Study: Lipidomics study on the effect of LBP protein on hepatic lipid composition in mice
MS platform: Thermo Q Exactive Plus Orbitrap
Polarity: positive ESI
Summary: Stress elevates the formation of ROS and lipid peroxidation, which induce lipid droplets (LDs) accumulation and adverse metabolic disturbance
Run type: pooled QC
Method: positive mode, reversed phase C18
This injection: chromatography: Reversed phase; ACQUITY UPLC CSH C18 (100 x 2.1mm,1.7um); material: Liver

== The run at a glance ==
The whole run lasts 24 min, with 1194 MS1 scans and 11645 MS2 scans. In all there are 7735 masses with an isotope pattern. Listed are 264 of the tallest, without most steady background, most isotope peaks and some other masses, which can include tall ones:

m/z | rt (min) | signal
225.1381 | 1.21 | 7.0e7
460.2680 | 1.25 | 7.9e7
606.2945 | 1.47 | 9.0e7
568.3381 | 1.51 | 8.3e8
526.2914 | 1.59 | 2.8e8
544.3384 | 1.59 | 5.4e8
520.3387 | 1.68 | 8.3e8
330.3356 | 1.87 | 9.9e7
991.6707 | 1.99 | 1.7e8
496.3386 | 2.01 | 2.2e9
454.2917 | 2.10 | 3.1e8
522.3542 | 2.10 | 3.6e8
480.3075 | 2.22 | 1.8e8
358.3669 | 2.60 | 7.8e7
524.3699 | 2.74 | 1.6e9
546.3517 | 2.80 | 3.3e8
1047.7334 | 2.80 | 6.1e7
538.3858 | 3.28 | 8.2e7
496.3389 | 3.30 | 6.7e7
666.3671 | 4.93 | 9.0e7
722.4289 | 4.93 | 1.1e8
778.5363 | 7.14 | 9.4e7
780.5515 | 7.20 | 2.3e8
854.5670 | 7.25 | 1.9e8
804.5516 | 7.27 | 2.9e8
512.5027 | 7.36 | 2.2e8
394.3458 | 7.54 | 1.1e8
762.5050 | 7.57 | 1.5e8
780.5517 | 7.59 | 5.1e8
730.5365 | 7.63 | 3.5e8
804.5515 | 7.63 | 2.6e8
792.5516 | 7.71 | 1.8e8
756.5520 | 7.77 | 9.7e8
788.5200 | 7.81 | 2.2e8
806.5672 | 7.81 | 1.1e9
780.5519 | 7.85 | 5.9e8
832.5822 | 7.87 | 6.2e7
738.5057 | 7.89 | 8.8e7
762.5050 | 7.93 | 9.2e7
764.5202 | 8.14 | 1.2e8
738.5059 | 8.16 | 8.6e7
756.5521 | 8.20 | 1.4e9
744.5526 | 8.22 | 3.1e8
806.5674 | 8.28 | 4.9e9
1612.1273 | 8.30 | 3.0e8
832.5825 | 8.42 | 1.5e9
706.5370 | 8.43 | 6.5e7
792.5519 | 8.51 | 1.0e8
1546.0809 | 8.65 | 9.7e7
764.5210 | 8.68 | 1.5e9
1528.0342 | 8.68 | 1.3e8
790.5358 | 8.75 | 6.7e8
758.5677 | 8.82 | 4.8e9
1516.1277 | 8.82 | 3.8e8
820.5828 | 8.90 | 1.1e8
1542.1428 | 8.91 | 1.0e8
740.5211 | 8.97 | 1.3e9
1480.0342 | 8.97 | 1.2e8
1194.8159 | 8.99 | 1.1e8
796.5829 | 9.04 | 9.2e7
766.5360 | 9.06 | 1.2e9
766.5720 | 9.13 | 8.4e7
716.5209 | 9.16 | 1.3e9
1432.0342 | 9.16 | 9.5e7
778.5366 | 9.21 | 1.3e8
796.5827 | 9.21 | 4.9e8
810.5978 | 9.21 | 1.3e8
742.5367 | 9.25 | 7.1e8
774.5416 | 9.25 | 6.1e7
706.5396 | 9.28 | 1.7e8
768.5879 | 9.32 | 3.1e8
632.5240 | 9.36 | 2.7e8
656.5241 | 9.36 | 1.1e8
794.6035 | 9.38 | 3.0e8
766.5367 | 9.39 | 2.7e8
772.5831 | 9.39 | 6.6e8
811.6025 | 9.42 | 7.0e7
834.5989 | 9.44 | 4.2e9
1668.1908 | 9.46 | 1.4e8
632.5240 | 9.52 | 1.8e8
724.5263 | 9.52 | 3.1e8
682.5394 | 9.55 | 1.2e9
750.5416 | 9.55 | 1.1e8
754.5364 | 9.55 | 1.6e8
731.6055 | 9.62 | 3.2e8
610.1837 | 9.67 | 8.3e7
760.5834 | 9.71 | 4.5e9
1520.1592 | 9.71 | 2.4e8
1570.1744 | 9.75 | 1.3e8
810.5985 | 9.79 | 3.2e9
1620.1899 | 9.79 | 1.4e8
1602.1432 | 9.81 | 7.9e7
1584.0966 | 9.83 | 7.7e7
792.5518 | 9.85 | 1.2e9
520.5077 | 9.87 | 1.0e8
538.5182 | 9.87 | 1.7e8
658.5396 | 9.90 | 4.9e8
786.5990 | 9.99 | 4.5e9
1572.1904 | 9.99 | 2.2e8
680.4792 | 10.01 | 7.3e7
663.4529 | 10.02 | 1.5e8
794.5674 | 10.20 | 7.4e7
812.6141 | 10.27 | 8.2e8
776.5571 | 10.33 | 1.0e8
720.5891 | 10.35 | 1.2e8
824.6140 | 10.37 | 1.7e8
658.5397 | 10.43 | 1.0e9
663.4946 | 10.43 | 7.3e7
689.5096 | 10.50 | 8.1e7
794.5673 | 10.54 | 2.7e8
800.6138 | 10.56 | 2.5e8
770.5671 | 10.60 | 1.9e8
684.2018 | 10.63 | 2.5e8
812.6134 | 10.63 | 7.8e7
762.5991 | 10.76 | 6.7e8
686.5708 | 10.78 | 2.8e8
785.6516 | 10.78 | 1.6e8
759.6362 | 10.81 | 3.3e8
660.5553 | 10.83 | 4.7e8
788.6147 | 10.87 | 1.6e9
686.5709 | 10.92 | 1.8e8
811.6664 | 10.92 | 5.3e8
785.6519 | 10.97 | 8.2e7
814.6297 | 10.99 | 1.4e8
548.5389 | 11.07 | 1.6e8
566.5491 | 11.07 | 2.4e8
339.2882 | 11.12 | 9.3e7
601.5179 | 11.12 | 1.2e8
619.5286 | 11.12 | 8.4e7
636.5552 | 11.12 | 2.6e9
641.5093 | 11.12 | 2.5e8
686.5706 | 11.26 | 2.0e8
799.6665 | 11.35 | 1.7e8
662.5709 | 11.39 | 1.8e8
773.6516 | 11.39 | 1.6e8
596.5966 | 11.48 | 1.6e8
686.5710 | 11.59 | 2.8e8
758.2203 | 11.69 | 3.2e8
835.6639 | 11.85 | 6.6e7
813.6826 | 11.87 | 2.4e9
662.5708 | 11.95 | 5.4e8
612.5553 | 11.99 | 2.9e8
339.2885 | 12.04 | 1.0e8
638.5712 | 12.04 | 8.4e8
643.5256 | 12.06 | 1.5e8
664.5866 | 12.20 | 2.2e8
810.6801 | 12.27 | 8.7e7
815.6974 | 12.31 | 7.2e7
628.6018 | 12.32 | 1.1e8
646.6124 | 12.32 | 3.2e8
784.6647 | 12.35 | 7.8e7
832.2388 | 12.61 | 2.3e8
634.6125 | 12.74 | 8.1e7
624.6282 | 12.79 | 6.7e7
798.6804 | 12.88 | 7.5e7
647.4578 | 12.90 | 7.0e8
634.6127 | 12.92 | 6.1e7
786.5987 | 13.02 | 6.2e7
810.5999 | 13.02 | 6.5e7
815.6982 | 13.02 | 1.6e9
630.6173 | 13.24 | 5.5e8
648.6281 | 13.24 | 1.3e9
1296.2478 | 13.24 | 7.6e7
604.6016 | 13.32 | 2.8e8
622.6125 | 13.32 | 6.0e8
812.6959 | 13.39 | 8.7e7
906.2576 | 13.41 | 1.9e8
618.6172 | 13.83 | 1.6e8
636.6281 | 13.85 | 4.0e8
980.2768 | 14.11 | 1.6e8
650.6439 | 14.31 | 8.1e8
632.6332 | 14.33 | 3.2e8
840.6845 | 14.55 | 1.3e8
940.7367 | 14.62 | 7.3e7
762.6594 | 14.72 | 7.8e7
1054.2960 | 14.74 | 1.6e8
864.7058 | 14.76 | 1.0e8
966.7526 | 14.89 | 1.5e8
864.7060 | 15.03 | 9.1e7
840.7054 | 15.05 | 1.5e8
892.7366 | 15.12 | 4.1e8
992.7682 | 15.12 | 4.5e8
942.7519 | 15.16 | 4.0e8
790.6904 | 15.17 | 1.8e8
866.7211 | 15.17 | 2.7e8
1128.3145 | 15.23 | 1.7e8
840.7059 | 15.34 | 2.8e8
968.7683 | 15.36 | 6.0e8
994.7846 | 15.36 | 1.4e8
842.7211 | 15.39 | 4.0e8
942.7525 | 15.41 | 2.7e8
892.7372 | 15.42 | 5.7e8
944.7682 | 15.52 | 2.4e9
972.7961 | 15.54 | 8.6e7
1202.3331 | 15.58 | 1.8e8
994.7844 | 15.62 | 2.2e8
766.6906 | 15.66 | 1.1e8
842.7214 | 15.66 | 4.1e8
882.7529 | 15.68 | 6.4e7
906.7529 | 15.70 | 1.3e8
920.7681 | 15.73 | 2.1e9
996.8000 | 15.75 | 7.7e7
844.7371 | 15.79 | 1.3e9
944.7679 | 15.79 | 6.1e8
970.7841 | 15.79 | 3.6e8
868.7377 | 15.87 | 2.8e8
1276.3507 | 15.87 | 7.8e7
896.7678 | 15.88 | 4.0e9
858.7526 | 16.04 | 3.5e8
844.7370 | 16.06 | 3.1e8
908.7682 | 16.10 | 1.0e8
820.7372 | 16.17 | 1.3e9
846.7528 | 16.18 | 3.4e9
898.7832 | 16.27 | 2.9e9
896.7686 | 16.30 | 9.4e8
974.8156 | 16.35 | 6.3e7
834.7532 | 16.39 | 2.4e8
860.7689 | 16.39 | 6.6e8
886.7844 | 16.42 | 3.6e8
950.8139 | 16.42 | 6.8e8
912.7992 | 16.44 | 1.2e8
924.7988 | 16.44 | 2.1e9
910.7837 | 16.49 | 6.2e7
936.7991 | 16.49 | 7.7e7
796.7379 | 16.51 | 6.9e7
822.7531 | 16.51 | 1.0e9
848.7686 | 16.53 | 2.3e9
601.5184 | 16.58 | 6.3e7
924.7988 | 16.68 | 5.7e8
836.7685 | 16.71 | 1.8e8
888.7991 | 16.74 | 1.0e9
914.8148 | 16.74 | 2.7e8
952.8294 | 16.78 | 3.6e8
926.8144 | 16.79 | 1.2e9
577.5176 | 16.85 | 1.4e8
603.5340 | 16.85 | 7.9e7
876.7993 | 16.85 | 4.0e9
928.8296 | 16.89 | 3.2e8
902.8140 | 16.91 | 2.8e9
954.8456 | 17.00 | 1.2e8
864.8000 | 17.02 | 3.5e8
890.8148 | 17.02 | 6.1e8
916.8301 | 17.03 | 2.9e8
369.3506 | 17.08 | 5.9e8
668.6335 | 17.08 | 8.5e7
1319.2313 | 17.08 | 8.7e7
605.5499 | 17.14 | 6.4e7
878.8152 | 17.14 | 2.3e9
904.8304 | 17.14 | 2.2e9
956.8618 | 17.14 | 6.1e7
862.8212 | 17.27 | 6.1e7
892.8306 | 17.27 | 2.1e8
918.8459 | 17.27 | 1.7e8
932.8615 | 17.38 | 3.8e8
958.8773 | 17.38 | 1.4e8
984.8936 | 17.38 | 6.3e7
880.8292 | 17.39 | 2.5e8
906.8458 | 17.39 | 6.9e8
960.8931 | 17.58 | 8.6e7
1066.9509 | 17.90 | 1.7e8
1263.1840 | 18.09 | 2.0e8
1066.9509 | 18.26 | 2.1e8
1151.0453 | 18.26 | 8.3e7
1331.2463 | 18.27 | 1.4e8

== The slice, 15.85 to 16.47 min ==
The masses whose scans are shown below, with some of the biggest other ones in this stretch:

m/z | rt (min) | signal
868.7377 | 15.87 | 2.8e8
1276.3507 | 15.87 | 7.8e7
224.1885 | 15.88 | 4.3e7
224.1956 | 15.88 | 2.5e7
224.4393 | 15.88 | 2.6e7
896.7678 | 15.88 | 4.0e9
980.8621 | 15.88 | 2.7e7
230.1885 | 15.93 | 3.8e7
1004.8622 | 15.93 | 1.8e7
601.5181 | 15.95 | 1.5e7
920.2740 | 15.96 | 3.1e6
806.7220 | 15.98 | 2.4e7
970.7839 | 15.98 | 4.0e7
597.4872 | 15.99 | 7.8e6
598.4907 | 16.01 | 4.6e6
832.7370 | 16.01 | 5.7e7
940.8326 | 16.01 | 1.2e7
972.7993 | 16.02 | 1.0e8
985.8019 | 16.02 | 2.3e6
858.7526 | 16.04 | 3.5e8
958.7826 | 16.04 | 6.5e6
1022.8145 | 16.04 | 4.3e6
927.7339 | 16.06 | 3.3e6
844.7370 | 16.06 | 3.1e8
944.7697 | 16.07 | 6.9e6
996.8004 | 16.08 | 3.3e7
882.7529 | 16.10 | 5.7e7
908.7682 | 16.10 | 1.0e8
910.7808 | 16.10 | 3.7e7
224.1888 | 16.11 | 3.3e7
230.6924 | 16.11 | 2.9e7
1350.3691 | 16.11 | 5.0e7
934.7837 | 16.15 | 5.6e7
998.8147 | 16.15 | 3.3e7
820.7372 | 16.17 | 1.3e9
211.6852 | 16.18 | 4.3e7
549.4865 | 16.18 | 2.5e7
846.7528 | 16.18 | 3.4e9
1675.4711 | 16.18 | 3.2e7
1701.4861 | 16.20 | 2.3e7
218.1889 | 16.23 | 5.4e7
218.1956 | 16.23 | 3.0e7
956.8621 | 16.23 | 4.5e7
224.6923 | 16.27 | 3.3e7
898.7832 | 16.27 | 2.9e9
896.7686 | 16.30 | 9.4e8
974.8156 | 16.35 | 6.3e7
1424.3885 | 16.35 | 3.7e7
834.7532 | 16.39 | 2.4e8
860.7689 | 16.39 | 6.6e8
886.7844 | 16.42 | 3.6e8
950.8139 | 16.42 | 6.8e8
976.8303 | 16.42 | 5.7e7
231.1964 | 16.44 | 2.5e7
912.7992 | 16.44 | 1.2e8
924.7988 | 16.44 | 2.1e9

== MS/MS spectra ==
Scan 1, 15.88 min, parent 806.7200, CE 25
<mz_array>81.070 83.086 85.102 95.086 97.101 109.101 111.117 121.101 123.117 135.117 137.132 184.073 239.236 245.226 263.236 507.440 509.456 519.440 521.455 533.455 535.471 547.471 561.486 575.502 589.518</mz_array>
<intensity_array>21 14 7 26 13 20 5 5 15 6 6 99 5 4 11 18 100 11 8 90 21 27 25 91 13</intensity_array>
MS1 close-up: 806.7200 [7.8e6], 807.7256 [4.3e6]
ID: Lipid: TG 47:2 (C50H92O6, [M+NH4]+).
Peaks:
- 81.070 C6H9+
- 83.086 C6H11+
- 85.102 C6H13+
- 95.086 C7H11+
- 97.101 C7H13+
- 109.101 C8H13+
- 111.117 C8H15+
- 121.101 C9H13+
- 123.117 C9H15+
- 135.117 C10H15+
- 137.132 C10H17+
- 239.236 C16H31O+
- 263.236 C18H31O+
- 507.440 C32H59O4+
- 509.456 C32H61O4+
- 519.440 C33H59O4+
- 521.455 C33H61O4+
- 533.455 C34H61O4+
- 535.471 C34H63O4+
- 547.471 C35H63O4+
- 561.486 C36H65O4+
- 575.502 C37H67O4+
- 589.518 C38H69O4+

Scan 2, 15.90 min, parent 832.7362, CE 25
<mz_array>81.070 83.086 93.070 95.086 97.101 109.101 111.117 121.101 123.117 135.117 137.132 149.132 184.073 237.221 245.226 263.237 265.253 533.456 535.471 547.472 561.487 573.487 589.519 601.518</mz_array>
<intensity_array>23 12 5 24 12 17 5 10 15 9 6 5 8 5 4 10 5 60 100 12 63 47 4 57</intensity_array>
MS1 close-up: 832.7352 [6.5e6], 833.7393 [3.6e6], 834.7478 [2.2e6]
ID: triacylglycerol; TG 49:3; C52H94O6; [M+NH4]+. Sum composition; the individual chains are not resolved.
Peaks:
- 81.070 C6H9+
- 83.086 C6H11+
- 93.070 C7H9+
- 95.086 C7H11+
- 97.101 C7H13+
- 109.101 C8H13+
- 111.117 C8H15+
- 121.101 C9H13+
- 123.117 C9H15+
- 135.117 C10H15+
- 137.132 C10H17+
- 149.132 C11H17+
- 237.221 C16H29O+
- 245.226 C18H29+
- 263.237 C18H31O+
- 265.253 C18H33O+
- 533.456 C34H61O4+
- 535.471 C34H63O4+
- 547.472 C35H63O4+
- 561.487 C36H65O4+
- 573.487 C37H65O4+
- 589.519 C38H69O4+
- 601.518 C39H69O4+

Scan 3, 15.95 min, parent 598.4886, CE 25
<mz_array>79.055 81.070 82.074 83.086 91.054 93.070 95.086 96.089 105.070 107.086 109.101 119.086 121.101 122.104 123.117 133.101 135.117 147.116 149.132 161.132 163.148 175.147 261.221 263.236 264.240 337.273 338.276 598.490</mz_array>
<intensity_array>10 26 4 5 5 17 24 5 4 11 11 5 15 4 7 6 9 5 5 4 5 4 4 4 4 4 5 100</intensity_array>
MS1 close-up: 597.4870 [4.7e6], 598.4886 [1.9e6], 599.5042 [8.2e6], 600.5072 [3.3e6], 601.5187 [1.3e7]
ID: Small ions: 161.132 C12H17+, 149.132 C11H17+, 147.116 C11H15+, 135.117 C10H15+, 133.101 C10H13+, 123.117 C9H15+, 121.101 C9H13+, 119.086 C9H11+, 109.101 C8H13+, 107.086 C8H11+, 105.070 C8H9+, 95.086 C7H11+, 93.070 C7H9+, 91.054 C7H7+, 83.086 C6H11+, 81.070 C6H9+, 79.055 C6H7+. Formula: undetermined. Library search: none.

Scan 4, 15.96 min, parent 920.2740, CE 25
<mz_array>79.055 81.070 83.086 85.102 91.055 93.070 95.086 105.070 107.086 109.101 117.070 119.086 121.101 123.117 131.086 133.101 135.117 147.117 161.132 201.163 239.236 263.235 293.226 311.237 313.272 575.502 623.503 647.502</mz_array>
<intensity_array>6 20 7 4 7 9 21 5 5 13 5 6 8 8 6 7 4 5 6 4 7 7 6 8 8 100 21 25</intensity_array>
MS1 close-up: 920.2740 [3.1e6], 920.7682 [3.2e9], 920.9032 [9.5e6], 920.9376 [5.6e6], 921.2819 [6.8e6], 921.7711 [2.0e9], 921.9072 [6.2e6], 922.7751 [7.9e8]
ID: Small ions: 161.132 C12H17+, 133.101 C10H13+, 131.086 C10H11+, 123.117 C9H15+, 121.101 C9H13+, 119.086 C9H11+, 109.101 C8H13+, 107.086 C8H11+, 95.086 C7H11+, 93.070 C7H9+, 91.055 C7H7+, 83.086 C6H11+, 81.070 C6H9+, 79.055 C6H7+. Formula: undetermined. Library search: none. The spectrum may be mixed.

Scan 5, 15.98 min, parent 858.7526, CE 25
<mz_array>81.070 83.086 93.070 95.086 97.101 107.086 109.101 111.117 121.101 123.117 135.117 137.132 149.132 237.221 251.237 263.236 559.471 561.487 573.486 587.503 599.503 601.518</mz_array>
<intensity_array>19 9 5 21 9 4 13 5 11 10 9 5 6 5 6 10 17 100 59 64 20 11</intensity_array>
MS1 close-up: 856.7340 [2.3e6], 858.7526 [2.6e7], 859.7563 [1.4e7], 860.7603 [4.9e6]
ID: triacylglycerol; TG 51:4; C54H96O6; [M+NH4]+. Only the total of carbons and double bonds is known.
Peaks:
- 81.070 C6H9+
- 83.086 C6H11+
- 93.070 C7H9+
- 95.086 C7H11+
- 97.101 C7H13+
- 107.086 C8H11+
- 109.101 C8H13+
- 111.117 C8H15+
- 121.101 C9H13+
- 123.117 C9H15+
- 135.117 C10H15+
- 137.132 C10H17+
- 149.132 C11H17+
- 237.221 C16H29O+
- 251.237 C17H31O+
- 263.236 C18H31O+
- 559.471 C36H63O4+
- 561.487 C36H65O4+
- 573.486 C37H65O4+
- 587.503 C38H67O4+
- 599.503 C39H67O4+
- 601.518 C39H69O4+

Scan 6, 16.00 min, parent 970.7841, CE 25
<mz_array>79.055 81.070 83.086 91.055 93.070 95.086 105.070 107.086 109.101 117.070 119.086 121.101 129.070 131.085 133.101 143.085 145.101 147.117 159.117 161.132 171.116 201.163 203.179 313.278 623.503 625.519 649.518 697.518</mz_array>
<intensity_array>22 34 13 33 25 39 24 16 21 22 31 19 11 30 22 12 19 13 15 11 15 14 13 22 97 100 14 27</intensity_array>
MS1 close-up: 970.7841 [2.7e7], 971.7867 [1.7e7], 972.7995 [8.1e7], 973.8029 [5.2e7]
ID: The ion is C63H104NO6+. Class: Glycerolipids.
Peaks:
- 79.055 C6H7+
- 81.070 C6H9+
- 83.086 C6H11+
- 91.055 C7H7+
- 93.070 C7H9+
- 95.086 C7H11+
- 105.070 C8H9+
- 107.086 C8H11+
- 109.101 C8H13+
- 117.070 C9H9+
- 119.086 C9H11+
- 121.101 C9H13+
- 129.070 C10H9+
- 131.085 C10H11+
- 133.101 C10H13+
- 143.085 C11H11+
- 145.101 C11H13+
- 147.117 C11H15+
- 159.117 C12H15+
- 161.132 C12H17+
- 171.116 C13H15+
- 201.163 C15H21+
- 203.179 C15H23+
- 313.278 C22H35N+•
- 623.503 C41H67O4+
- 625.519 C41H69O4+
- 649.518 C43H69O4+
- 697.518 C47H69O4+

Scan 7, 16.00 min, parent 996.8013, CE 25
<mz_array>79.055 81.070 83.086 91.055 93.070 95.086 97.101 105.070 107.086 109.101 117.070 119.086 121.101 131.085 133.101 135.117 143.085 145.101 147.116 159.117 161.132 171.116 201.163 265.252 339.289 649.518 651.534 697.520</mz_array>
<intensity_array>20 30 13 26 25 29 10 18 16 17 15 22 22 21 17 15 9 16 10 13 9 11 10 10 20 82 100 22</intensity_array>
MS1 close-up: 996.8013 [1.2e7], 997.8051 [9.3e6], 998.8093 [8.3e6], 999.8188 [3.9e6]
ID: Level 3: TG 62:12 | C65H102O6 | [M+NH4]+.
Peaks:
- 79.055 C6H7+
- 81.070 C6H9+
- 83.086 C6H11+
- 91.055 C7H7+
- 93.070 C7H9+
- 95.086 C7H11+
- 97.101 C7H13+
- 105.070 C8H9+
- 107.086 C8H11+
- 109.101 C8H13+
- 117.070 C9H9+
- 119.086 C9H11+
- 121.101 C9H13+
- 131.085 C10H11+
- 133.101 C10H13+
- 135.117 C10H15+
- 143.085 C11H11+
- 145.101 C11H13+
- 147.116 C11H15+
- 159.117 C12H15+
- 161.132 C12H17+
- 171.116 C13H15+
- 201.163 C15H21+
- 339.289 C21H39O3+
- 649.518 C43H69O4+
- 651.534 C43H71O4+
- 697.520 C47H69O4+

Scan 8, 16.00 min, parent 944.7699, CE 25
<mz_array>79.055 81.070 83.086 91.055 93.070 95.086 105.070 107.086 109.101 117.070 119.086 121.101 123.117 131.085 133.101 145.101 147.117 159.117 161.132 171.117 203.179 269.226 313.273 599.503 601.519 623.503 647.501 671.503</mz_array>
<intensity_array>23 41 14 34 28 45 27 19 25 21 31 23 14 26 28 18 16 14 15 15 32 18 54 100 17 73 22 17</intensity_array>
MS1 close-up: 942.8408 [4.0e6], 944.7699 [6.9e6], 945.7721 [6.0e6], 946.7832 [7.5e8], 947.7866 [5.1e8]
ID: C61H102NO6+; most likely C61H98O6 as [M+NH4]+. No structure assigned. Class: Glycerolipids.
Peaks:
- 79.055 C6H7+
- 81.070 C6H9+
- 83.086 C6H11+
- 91.055 C7H7+
- 93.070 C7H9+
- 95.086 C7H11+
- 105.070 C8H9+
- 107.086 C8H11+
- 109.101 C8H13+
- 117.070 C9H9+
- 119.086 C9H11+
- 121.101 C9H13+
- 123.117 C9H15+
- 131.085 C10H11+
- 133.101 C10H13+
- 145.101 C11H13+
- 147.117 C11H15+
- 159.117 C12H15+
- 161.132 C12H17+
- 171.117 C13H15+
- 203.179 C15H23+
- 313.273 C19H37O3+
- 599.503 C39H67O4+
- 601.519 C39H69O4+
- 623.503 C41H67O4+
- 671.503 C45H67O4+

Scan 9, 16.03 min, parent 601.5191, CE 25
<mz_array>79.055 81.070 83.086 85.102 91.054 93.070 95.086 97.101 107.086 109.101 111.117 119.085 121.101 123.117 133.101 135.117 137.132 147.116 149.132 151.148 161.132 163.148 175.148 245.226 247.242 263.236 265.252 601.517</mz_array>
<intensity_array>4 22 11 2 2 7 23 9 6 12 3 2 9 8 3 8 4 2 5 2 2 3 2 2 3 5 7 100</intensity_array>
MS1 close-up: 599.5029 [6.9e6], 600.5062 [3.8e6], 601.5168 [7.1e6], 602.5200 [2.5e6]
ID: C39H69O4+; most likely C39H70O5 as [M+H-H2O]+. No structure assigned. Class: Glycerolipids.
Peaks:
- 79.055 C6H7+
- 81.070 C6H9+
- 83.086 C6H11+
- 85.102 C6H13+
- 91.054 C7H7+
- 93.070 C7H9+
- 95.086 C7H11+
- 97.101 C7H13+
- 107.086 C8H11+
- 109.101 C8H13+
- 111.117 C8H15+
- 119.085 C9H11+
- 121.101 C9H13+
- 123.117 C9H15+
- 133.101 C10H13+
- 135.117 C10H15+
- 137.132 C10H17+
- 147.116 C11H15+
- 149.132 C11H17+
- 151.148 C11H19+
- 161.132 C12H17+
- 163.148 C12H19+
- 175.148 C13H19+
- 247.242 C18H31+
- 601.517 C39H69O4+ (precursor)

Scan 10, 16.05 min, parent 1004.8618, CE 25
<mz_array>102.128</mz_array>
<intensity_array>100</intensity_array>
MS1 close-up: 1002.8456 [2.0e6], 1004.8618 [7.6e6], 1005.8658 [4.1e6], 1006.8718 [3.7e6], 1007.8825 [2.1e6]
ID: Best ion formula, uncertain: C65H114NO6+. Class: Glycerolipids.

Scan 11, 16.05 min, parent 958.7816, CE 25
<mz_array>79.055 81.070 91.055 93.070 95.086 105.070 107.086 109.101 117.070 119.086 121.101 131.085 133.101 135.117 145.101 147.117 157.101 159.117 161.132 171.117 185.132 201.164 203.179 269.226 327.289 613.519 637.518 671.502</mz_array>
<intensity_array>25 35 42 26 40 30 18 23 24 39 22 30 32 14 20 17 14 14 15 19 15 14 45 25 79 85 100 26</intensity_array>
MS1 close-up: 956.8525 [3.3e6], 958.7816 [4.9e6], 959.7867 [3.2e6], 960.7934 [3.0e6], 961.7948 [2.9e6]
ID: The ion is C62H104NO6+. Class: Glycerolipids.
Peaks:
- 79.055 C6H7+
- 81.070 C6H9+
- 91.055 C7H7+
- 93.070 C7H9+
- 95.086 C7H11+
- 105.070 C8H9+
- 107.086 C8H11+
- 109.101 C8H13+
- 117.070 C9H9+
- 119.086 C9H11+
- 121.101 C9H13+
- 131.085 C10H11+
- 133.101 C10H13+
- 135.117 C10H15+
- 145.101 C11H13+
- 147.117 C11H15+
- 157.101 C12H13+
- 159.117 C12H15+
- 161.132 C12H17+
- 171.117 C13H15+
- 185.132 C14H17+
- 201.164 C15H21+
- 203.179 C15H23+
- 327.289 C20H39O3+
- 613.519 C40H69O4+
- 637.518 C42H69O4+
- 671.502 C45H67O4+

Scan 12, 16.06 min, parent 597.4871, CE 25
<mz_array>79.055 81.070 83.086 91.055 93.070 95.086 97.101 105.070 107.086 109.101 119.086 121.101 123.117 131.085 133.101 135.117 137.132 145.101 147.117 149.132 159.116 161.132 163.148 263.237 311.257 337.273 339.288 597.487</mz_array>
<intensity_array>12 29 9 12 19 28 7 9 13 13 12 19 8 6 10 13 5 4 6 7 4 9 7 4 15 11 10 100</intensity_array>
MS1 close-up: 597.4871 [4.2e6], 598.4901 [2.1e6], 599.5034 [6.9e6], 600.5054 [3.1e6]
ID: Best ion formula, uncertain: C39H65O4+.
Peaks:
- 79.055 C6H7+
- 81.070 C6H9+
- 83.086 C6H11+
- 91.055 C7H7+
- 93.070 C7H9+
- 95.086 C7H11+
- 97.101 C7H13+
- 105.070 C8H9+
- 107.086 C8H11+
- 109.101 C8H13+
- 119.086 C9H11+
- 121.101 C9H13+
- 123.117 C9H15+
- 131.085 C10H11+
- 133.101 C10H13+
- 135.117 C10H15+
- 137.132 C10H17+
- 145.101 C11H13+
- 147.117 C11H15+
- 149.132 C11H17+
- 159.116 C12H15+
- 161.132 C12H17+
- 163.148 C12H19+
- 263.237 C18H31O+
- 311.257 C19H35O3+
- 337.273 C21H37O3+
- 597.487 C39H65O4+ (precursor)

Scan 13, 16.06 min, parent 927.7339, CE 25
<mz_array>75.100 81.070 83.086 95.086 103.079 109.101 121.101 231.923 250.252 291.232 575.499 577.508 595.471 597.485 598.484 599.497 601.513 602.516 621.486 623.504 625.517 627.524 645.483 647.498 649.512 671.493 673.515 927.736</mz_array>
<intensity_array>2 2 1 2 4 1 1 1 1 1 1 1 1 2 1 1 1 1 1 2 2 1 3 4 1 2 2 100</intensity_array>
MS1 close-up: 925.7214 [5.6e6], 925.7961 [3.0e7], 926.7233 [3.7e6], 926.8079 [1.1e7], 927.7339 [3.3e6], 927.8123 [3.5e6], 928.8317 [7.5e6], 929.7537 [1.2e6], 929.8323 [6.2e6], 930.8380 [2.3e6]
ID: Small ions: 121.101 C9H13+, 109.101 C8H13+, 95.086 C7H11+, 83.086 C6H11+, 81.070 C6H9+. Formula: undetermined. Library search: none. The spectrum may be mixed.

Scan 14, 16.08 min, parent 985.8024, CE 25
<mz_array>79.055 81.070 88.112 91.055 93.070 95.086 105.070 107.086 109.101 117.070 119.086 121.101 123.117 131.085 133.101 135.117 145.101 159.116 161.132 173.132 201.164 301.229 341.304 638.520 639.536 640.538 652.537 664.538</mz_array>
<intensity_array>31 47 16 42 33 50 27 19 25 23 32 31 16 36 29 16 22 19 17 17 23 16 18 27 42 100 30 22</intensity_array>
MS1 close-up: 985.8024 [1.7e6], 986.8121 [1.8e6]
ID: Small ions: 173.132 C13H17+, 159.116 C12H15+, 145.101 C11H13+, 135.117 C10H15+, 133.101 C10H13+, 131.085 C10H11+, 123.117 C9H15+, 121.101 C9H13+, 119.086 C9H11+, 117.070 C9H9+, 109.101 C8H13+, 107.086 C8H11+, 105.070 C8H9+, 95.086 C7H11+, 93.070 C7H9+, 91.055 C7H7+, 88.112 C5H14N+, 81.070 C6H9+, 79.055 C6H7+. Formula: undetermined. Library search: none.

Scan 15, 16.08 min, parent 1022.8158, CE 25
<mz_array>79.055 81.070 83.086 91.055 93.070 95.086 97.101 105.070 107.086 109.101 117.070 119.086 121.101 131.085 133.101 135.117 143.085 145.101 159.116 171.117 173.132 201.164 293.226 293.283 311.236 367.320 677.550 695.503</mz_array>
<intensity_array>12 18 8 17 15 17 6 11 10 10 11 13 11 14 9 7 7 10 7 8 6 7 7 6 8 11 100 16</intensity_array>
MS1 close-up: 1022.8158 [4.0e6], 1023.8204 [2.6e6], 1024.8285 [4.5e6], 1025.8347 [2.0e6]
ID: Best ion formula, uncertain: C67H108NO6+.
Peaks:
- 79.055 C6H7+
- 81.070 C6H9+
- 83.086 C6H11+
- 91.055 C7H7+
- 93.070 C7H9+
- 95.086 C7H11+
- 97.101 C7H13+
- 105.070 C8H9+
- 107.086 C8H11+
- 109.101 C8H13+
- 117.070 C9H9+
- 119.086 C9H11+
- 121.101 C9H13+
- 131.085 C10H11+
- 133.101 C10H13+
- 135.117 C10H15+
- 143.085 C11H11+
- 145.101 C11H13+
- 159.116 C12H15+
- 171.117 C13H15+
- 173.132 C13H17+
- 201.164 C15H21+
- 293.226 C22H29+
- 311.236 C22H31O+
- 367.320 C23H43O3+
- 677.550 C45H73O4+
- 695.503 C47H67O4+

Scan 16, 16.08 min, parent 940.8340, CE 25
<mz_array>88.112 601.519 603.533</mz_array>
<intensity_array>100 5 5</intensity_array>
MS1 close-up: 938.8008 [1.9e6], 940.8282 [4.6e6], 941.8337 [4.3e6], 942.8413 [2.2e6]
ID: Best ion formula, uncertain: C60H110NO6+.
Peaks:
- 601.519 C39H69O4+

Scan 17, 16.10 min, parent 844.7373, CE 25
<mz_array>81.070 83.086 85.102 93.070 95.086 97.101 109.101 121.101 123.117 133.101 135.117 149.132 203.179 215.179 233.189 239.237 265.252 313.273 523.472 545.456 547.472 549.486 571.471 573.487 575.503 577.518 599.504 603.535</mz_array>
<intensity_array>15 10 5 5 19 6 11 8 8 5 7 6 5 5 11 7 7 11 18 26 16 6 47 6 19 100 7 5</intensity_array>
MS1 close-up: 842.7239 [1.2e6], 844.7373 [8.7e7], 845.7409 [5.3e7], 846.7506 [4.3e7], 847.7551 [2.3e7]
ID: Lipid: TG 50:4 (C53H94O6, [M+NH4]+).
Peaks:
- 81.070 C6H9+
- 83.086 C6H11+
- 85.102 C6H13+
- 93.070 C7H9+
- 95.086 C7H11+
- 97.101 C7H13+
- 109.101 C8H13+
- 121.101 C9H13+
- 123.117 C9H15+
- 133.101 C10H13+
- 135.117 C10H15+
- 149.132 C11H17+
- 215.179 C16H23+
- 233.189 C16H25O+
- 239.237 C16H31O+
- 265.252 C18H33O+
- 523.472 C33H63O4+
- 545.456 C35H61O4+
- 547.472 C35H63O4+
- 571.471 C37H63O4+
- 573.487 C37H65O4+
- 575.503 C37H67O4+
- 577.518 C37H69O4+
- 599.504 C39H67O4+
- 603.535 C39H71O4+

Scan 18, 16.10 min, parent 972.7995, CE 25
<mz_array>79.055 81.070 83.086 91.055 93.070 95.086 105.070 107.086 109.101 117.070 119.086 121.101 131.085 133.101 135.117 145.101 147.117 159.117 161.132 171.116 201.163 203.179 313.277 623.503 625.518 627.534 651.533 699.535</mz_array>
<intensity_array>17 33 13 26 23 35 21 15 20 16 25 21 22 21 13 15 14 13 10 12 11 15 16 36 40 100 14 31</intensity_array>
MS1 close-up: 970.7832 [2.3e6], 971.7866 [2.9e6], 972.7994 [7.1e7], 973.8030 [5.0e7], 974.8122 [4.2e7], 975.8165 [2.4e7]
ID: Lipid: TG 60:10 (C63H102O6, [M+NH4]+).
Peaks:
- 79.055 C6H7+
- 81.070 C6H9+
- 83.086 C6H11+
- 91.055 C7H7+
- 93.070 C7H9+
- 95.086 C7H11+
- 105.070 C8H9+
- 107.086 C8H11+
- 109.101 C8H13+
- 117.070 C9H9+
- 119.086 C9H11+
- 121.101 C9H13+
- 131.085 C10H11+
- 133.101 C10H13+
- 135.117 C10H15+
- 145.101 C11H13+
- 147.117 C11H15+
- 159.117 C12H15+
- 161.132 C12H17+
- 171.116 C13H15+
- 201.163 C15H21+
- 203.179 C15H23+
- 313.277 C22H35N+•
- 623.503 C41H67O4+
- 625.518 C41H69O4+
- 627.534 C41H71O4+
- 699.535 C47H71O4+

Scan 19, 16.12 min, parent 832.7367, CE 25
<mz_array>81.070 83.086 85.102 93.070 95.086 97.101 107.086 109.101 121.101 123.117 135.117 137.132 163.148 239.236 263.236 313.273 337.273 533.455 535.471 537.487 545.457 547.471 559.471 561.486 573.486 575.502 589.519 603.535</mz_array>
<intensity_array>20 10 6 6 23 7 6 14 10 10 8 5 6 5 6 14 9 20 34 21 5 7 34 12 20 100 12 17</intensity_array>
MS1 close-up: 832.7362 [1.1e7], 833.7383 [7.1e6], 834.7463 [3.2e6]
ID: triacylglycerol; TG 49:3; C52H94O6; [M+NH4]+.
Peaks:
- 81.070 C6H9+
- 83.086 C6H11+
- 85.102 C6H13+
- 93.070 C7H9+
- 95.086 C7H11+
- 97.101 C7H13+
- 107.086 C8H11+
- 109.101 C8H13+
- 121.101 C9H13+
- 123.117 C9H15+
- 135.117 C10H15+
- 137.132 C10H17+
- 163.148 C12H19+
- 263.236 C18H31O+
- 337.273 C21H37O3+
- 533.455 C34H61O4+
- 535.471 C34H63O4+
- 537.487 C34H65O4+
- 545.457 C35H61O4+
- 547.471 C35H63O4+
- 559.471 C36H63O4+
- 561.486 C36H65O4+
- 573.486 C37H65O4+
- 575.502 C37H67O4+
- 589.519 C38H69O4+
- 603.535 C39H71O4+

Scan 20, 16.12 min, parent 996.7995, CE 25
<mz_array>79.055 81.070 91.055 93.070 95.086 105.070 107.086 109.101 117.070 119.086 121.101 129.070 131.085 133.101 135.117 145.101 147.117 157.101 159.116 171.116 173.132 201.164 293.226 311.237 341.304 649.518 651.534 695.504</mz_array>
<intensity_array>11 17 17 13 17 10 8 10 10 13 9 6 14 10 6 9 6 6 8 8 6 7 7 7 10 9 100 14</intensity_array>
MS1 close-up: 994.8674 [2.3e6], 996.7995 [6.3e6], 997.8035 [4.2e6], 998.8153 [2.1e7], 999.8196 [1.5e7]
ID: Best ion formula, uncertain: C65H106NO6+.
Peaks:
- 79.055 C6H7+
- 81.070 C6H9+
- 91.055 C7H7+
- 93.070 C7H9+
- 95.086 C7H11+
- 105.070 C8H9+
- 107.086 C8H11+
- 109.101 C8H13+
- 117.070 C9H9+
- 119.086 C9H11+
- 121.101 C9H13+
- 129.070 C10H9+
- 131.085 C10H11+
- 133.101 C10H13+
- 135.117 C10H15+
- 145.101 C11H13+
- 147.117 C11H15+
- 157.101 C12H13+
- 159.116 C12H15+
- 171.116 C13H15+
- 173.132 C13H17+
- 201.164 C15H21+
- 311.237 C22H31O+
- 341.304 C21H41O3+
- 649.518 C43H69O4+
- 651.534 C43H71O4+
- 695.504 C47H67O4+

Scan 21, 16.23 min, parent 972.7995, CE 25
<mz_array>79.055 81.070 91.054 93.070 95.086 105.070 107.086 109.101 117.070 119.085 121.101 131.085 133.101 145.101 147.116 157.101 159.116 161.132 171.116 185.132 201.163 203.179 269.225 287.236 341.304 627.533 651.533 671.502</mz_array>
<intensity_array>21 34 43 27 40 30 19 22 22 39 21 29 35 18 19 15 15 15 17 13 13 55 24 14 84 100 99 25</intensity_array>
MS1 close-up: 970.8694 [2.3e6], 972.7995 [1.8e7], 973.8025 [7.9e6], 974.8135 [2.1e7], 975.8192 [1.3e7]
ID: Lipid: TG 60:10 (C63H102O6, [M+NH4]+).
Peaks:
- 79.055 C6H7+
- 81.070 C6H9+
- 91.054 C7H7+
- 93.070 C7H9+
- 95.086 C7H11+
- 105.070 C8H9+
- 107.086 C8H11+
- 109.101 C8H13+
- 117.070 C9H9+
- 119.085 C9H11+
- 121.101 C9H13+
- 131.085 C10H11+
- 133.101 C10H13+
- 145.101 C11H13+
- 147.116 C11H15+
- 157.101 C12H13+
- 159.116 C12H15+
- 161.132 C12H17+
- 171.116 C13H15+
- 185.132 C14H17+
- 201.163 C15H21+
- 203.179 C15H23+
- 627.533 C41H71O4+
- 651.533 C43H71O4+
- 671.502 C45H67O4+

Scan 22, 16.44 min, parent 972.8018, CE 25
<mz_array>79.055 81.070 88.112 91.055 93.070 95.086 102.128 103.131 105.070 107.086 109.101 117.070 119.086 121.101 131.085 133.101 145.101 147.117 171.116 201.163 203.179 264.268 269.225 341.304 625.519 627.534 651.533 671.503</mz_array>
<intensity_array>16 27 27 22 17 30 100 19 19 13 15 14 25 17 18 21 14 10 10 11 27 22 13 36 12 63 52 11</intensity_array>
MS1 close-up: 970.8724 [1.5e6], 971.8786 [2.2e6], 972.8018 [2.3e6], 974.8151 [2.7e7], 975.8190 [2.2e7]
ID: The ion is C63H106NO6+.
Peaks:
- 79.055 C6H7+
- 81.070 C6H9+
- 91.055 C7H7+
- 93.070 C7H9+
- 95.086 C7H11+
- 105.070 C8H9+
- 107.086 C8H11+
- 109.101 C8H13+
- 117.070 C9H9+
- 119.086 C9H11+
- 121.101 C9H13+
- 131.085 C10H11+
- 133.101 C10H13+
- 145.101 C11H13+
- 147.117 C11H15+
- 171.116 C13H15+
- 203.179 C15H23+
- 264.268 C18H34N+
- 625.519 C41H69O4+
- 627.534 C41H71O4+
- 651.533 C43H71O4+
- 671.503 C45H67O4+

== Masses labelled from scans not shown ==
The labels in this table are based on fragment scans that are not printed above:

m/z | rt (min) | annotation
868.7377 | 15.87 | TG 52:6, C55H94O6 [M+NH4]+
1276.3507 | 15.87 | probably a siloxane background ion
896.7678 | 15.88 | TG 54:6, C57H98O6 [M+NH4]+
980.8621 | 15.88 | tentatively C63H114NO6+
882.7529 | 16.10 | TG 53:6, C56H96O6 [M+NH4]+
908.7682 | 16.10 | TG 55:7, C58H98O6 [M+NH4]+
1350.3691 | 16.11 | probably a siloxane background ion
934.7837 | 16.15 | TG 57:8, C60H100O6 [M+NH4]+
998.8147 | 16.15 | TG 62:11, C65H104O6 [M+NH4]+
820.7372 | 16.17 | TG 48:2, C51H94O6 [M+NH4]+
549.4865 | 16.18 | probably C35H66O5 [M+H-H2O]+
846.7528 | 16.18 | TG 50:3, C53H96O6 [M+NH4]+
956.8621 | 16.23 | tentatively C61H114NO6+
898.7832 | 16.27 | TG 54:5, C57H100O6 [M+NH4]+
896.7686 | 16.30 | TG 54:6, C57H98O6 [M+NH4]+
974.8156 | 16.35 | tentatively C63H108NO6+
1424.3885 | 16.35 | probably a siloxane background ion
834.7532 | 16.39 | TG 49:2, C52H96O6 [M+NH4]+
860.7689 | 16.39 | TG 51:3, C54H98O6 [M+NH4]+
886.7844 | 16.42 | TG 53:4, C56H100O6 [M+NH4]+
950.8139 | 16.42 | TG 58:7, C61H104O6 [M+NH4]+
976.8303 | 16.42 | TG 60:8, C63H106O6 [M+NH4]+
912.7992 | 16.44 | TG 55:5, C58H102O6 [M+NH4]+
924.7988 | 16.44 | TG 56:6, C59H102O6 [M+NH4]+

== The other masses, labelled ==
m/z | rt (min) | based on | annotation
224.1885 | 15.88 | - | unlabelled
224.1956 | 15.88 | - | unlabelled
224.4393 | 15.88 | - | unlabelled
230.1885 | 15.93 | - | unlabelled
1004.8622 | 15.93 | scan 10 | tentatively C65H114NO6+
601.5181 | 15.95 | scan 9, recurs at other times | probably C39H70O5 [M+H-H2O]+ (perhaps background, or a peak's tail)
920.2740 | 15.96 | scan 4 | unlabelled
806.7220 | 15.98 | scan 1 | TG 47:2, C50H92O6 [M+NH4]+
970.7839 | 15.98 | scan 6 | C63H104NO6+
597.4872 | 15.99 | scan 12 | tentatively C39H65O4+
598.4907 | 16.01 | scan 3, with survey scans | probably an isotope peak of 597.4872
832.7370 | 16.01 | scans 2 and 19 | TG 49:3, C52H94O6 [M+NH4]+
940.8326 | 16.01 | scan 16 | tentatively C60H110NO6+
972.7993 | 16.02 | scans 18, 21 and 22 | TG 60:10, C63H102O6 [M+NH4]+
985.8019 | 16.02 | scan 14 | unlabelled
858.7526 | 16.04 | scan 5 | TG 51:4, C54H96O6 [M+NH4]+
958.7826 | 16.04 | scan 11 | C62H104NO6+
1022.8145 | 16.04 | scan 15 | tentatively C67H108NO6+
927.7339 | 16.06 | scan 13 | unlabelled
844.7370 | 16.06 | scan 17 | TG 50:4, C53H94O6 [M+NH4]+
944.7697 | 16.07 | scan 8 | probably C61H98O6 [M+NH4]+
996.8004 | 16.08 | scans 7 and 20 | TG 62:12, C65H102O6 [M+NH4]+
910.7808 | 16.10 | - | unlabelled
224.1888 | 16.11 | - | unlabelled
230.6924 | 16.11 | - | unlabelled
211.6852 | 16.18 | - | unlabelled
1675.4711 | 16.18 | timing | probably [2M+NH4]+ of the molecule that gives 846.7528 (TG 50:3)
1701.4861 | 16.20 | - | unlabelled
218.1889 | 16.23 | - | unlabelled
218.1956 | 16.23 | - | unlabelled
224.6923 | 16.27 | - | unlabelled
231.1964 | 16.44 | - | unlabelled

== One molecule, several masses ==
- At 16.18 min, 2 masses probably come from one molecule, TG 50:3 (C53H96O6): 846.7528 [M+NH4]+ and 1675.4711 [2M+NH4]+.